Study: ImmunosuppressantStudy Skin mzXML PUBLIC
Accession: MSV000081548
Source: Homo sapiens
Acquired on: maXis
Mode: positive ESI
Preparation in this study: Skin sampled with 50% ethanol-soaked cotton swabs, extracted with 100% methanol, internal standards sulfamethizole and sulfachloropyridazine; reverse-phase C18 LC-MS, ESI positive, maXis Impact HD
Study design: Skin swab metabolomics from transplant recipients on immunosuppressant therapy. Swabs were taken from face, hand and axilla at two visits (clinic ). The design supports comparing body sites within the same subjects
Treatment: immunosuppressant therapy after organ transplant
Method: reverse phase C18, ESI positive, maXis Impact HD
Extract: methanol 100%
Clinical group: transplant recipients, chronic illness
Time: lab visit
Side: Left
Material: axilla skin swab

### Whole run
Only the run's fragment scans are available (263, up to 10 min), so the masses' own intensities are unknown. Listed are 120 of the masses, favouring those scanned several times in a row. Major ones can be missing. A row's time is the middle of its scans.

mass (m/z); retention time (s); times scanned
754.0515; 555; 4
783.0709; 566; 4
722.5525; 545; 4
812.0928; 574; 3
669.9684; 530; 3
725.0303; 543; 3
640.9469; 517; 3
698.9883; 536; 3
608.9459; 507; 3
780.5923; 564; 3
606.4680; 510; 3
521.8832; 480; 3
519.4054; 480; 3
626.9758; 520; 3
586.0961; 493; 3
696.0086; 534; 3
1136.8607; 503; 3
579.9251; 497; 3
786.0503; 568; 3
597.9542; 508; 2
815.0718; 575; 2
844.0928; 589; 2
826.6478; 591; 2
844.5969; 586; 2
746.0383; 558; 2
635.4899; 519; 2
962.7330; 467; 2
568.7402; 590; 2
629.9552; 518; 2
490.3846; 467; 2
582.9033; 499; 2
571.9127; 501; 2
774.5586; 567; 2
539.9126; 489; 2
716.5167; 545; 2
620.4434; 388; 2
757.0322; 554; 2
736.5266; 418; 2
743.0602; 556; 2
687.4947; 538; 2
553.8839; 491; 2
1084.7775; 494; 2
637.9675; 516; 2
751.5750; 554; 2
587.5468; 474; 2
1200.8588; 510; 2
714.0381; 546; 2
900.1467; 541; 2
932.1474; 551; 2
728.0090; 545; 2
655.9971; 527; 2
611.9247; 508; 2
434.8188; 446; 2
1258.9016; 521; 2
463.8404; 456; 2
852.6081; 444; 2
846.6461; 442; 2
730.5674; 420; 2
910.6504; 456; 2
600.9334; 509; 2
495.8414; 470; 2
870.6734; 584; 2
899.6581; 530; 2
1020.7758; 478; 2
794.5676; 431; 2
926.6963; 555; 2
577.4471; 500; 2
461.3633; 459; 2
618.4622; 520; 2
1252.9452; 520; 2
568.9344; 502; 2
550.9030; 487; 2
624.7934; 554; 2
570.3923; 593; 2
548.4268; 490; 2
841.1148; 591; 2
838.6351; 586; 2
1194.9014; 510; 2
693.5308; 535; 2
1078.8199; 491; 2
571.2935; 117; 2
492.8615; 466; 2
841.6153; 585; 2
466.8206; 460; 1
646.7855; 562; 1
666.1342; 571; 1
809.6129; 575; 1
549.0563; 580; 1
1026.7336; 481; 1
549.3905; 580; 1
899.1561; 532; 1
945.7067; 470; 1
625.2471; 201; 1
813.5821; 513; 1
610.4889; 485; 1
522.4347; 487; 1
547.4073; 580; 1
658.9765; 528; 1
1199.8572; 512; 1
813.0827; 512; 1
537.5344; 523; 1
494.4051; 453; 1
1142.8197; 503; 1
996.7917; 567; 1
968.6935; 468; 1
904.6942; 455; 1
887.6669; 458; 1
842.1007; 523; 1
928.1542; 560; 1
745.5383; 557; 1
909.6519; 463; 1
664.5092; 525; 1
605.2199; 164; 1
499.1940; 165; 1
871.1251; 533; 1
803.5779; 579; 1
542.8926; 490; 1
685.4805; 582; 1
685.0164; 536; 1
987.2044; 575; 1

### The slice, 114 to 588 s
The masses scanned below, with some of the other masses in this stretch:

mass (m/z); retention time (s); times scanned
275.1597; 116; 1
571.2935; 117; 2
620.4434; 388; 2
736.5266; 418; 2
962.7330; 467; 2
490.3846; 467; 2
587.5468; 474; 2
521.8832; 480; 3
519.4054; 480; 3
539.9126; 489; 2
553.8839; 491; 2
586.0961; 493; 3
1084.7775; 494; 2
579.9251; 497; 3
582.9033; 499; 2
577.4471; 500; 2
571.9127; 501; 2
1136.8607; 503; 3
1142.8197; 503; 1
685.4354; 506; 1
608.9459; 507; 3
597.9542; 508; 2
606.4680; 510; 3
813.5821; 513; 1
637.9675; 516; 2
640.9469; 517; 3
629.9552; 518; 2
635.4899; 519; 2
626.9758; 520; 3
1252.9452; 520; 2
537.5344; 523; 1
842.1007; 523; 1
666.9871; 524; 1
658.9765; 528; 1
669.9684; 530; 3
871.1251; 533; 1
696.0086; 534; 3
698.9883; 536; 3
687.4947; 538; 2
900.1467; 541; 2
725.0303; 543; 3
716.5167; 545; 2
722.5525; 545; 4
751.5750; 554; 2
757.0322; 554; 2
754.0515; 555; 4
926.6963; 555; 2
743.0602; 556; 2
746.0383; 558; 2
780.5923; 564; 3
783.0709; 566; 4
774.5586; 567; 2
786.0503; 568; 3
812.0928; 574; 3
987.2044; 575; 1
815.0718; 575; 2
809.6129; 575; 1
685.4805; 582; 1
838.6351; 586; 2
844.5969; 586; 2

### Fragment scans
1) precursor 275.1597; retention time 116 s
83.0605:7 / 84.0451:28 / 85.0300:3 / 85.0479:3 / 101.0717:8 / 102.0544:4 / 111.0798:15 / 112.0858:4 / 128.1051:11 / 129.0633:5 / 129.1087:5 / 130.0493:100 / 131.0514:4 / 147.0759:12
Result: Likely formula C12H22N2O5 ([M+H]+, ion C12H23N2O5+). Estimated probability 0.98. Class: Carboxylic acids and derivatives.
Peak assignments: 147.0759 C5H11N2O3+; 130.0493 C5H8NO3+; 111.0798 C7H11O+; 102.0544 C4H8NO2+; 101.0717 C4H9N2O+; 84.0451 C4H6NO+; 83.0605 C4H7N2+

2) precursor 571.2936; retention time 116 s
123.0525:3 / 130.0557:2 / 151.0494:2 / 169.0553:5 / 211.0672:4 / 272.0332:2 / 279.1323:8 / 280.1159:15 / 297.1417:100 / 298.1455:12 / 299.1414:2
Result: Appears at about the same time as scan 1, and the two masses fit one molecule, C12H22N2O5, as [M+H]+ there and [2M+Na]+ here. So this ion is probably C24H44N4NaO10+.
Peak assignments: 280.1159 C12H19NNaO5+; 211.0672 C4H11N4O6+

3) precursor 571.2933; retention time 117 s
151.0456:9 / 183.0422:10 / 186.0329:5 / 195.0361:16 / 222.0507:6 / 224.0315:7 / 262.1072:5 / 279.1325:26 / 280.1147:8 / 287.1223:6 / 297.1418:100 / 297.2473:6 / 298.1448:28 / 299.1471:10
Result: Appears at about the same time as scan 1, and the two masses fit one molecule, C12H22N2O5, as [M+H]+ there and [2M+Na]+ here. So this ion is probably C24H44N4NaO10+.
Peak assignments: 262.1072 C14H16NO4+; 222.0507 C9H8N3O4+

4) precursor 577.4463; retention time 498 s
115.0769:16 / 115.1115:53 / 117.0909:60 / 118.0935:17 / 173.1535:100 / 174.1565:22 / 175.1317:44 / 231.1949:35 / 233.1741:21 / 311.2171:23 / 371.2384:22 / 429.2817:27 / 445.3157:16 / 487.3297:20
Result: Tentative composition C35H61O6+. A better scan would help confirm this.

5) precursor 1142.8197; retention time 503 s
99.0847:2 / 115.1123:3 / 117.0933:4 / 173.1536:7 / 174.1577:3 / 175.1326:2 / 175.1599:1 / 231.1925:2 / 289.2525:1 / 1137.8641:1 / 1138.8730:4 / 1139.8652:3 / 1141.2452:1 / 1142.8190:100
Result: Small ions: 115.1123 C7H15O+.

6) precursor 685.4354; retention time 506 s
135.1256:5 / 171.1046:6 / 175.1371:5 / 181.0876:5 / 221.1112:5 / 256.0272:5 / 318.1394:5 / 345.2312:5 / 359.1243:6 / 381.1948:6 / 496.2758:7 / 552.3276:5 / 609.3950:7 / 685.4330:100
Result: Tentative composition C42H63NaO4P+. Another ion of the same compound would help confirm this.

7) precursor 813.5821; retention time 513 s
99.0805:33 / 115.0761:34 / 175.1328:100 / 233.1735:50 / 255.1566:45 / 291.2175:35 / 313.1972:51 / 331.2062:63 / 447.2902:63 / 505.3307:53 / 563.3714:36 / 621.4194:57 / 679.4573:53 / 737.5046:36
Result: Small ions: 115.0761 C6H11O2+.

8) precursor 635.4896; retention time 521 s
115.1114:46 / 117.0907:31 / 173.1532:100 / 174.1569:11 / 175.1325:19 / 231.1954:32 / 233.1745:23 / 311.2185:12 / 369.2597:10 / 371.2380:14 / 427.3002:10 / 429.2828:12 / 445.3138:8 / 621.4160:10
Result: Tentative composition C38H67O7+. A better scan would help confirm this. Estimated probability 0.83.
Peak assignments: 445.3138 C24H45O7+; 233.1745 C12H25O4+; 231.1954 C13H27O3+; 117.0907 C6H13O2+; 115.1114 C7H15O+

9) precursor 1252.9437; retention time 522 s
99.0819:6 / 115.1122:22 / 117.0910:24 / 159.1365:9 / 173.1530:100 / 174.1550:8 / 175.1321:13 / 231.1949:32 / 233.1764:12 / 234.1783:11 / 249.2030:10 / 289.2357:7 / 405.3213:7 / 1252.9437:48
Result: Small ions: 115.1122 C7H15O+.

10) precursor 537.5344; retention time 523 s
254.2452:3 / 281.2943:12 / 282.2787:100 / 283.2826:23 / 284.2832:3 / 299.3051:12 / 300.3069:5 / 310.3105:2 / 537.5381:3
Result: Tentatively N-[2-(hexadecanoylamino)ethyl]hexadecanamide, CCCCCCCCCCCCCCCC(=O)NCCNC(=O)CCCCCCCCCCCCCCC or a related isomer (C34H68N2O2, [M+H]+). Estimated probability 0.66. Class: Fatty Acyls.
Peak assignments: 537.5381 precursor; 299.3051 C18H39N2O+; 282.2787 C18H36NO+; 281.2943 C18H37N2+

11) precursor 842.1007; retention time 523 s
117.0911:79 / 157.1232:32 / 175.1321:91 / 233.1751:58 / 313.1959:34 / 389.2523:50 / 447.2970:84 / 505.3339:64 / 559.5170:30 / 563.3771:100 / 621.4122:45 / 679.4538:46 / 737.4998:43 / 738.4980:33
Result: Small ions: 157.1232 C9H17O2+.

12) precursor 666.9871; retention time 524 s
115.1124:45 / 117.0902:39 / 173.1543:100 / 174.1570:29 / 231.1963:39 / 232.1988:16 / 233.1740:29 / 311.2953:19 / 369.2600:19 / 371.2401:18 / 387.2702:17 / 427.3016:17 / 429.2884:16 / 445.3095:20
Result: Small ions: 115.1124 C7H15O+.

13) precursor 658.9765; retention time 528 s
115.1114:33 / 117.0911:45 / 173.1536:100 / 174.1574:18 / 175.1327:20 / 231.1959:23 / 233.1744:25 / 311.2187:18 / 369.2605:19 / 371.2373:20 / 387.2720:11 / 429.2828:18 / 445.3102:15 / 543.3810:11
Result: No annotation.

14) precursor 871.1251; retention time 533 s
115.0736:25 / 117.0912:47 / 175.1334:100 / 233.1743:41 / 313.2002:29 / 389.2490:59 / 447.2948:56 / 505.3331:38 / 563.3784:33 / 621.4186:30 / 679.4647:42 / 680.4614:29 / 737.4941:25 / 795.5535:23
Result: Not annotated.

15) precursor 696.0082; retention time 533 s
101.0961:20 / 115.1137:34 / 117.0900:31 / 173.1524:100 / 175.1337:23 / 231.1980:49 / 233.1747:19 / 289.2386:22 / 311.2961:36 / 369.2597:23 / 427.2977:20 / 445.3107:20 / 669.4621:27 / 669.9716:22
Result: Unassigned.

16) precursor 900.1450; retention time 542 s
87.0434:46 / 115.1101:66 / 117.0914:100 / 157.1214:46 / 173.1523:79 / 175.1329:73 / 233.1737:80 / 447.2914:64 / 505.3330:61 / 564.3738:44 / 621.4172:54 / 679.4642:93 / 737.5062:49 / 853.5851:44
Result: Small ions: 117.0914 C6H13O2+, 87.0434 C4H7O2+.

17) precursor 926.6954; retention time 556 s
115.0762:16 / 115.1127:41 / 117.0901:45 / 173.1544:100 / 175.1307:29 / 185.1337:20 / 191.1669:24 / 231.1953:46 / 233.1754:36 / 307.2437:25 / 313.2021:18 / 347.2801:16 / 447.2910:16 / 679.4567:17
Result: Small ions: 115.1127 C7H15O+, 115.0762 C6H11O2+.

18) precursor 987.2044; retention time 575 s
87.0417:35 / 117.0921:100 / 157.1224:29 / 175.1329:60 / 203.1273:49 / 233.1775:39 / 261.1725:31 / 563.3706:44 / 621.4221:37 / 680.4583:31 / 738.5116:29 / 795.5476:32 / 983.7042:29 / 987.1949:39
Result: Small ions: 117.0921 C6H13O2+.

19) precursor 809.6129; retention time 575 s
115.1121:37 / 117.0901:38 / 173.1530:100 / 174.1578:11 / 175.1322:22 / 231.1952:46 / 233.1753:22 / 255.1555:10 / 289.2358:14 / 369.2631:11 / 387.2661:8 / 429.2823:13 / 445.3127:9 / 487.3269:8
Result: Small ions: 115.1121 C7H15O+.

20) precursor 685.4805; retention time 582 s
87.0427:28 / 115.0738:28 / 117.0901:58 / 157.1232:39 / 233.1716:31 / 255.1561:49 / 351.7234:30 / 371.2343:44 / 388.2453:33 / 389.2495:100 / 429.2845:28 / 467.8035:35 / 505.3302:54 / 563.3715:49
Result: Small ions: 157.1232 C9H17O2+.

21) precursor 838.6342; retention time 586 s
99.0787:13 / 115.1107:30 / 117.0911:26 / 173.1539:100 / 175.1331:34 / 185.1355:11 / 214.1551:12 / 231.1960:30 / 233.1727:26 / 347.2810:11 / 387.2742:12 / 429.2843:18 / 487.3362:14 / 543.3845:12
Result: No annotation.

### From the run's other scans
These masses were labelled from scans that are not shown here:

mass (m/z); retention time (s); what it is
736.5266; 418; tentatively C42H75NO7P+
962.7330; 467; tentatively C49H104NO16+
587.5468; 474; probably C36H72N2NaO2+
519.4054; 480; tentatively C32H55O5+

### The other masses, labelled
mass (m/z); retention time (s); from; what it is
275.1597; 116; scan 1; probably C12H22N2O5 [M+H]+
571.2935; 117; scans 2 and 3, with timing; probably [2M+Na]+ of the molecule that gives 275.1597 (C12H22N2O5)
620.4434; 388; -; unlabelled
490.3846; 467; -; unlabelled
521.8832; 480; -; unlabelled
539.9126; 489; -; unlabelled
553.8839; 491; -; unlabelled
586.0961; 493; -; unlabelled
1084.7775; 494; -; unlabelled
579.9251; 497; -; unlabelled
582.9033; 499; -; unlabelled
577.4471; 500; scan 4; tentatively C35H61O6+
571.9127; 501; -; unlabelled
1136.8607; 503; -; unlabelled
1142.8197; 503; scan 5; unlabelled
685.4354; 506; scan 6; tentatively C42H63NaO4P+
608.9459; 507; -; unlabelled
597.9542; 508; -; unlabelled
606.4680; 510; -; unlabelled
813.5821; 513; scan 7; unlabelled
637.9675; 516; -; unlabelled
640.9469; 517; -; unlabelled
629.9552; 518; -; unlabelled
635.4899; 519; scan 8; tentatively C38H67O7+
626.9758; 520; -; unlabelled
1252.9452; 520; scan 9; unlabelled
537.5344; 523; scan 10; tentatively N-[2-(hexadecanoylamino)ethyl]hexadecanamide or an isomer, C34H68N2O2 [M+H]+, usually a lab contaminant
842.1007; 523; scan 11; unlabelled
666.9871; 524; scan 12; unlabelled
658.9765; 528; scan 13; unlabelled
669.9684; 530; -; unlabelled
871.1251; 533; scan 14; unlabelled
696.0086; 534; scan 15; unlabelled
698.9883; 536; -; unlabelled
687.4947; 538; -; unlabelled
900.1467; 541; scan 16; unlabelled
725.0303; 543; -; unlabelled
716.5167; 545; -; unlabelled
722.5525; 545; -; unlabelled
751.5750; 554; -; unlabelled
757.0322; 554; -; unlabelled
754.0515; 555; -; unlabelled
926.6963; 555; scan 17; unlabelled
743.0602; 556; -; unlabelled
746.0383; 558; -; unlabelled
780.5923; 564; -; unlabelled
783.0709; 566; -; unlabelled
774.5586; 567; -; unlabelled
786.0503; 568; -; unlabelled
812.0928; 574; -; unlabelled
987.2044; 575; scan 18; unlabelled
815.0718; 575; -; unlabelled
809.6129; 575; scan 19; unlabelled
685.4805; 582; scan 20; unlabelled
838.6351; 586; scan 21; unlabelled
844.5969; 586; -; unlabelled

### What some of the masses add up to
- At 116 s, 2 masses probably come from one molecule, C12H22N2O5: 275.1597 [M+H]+ and 571.2935 [2M+Na]+.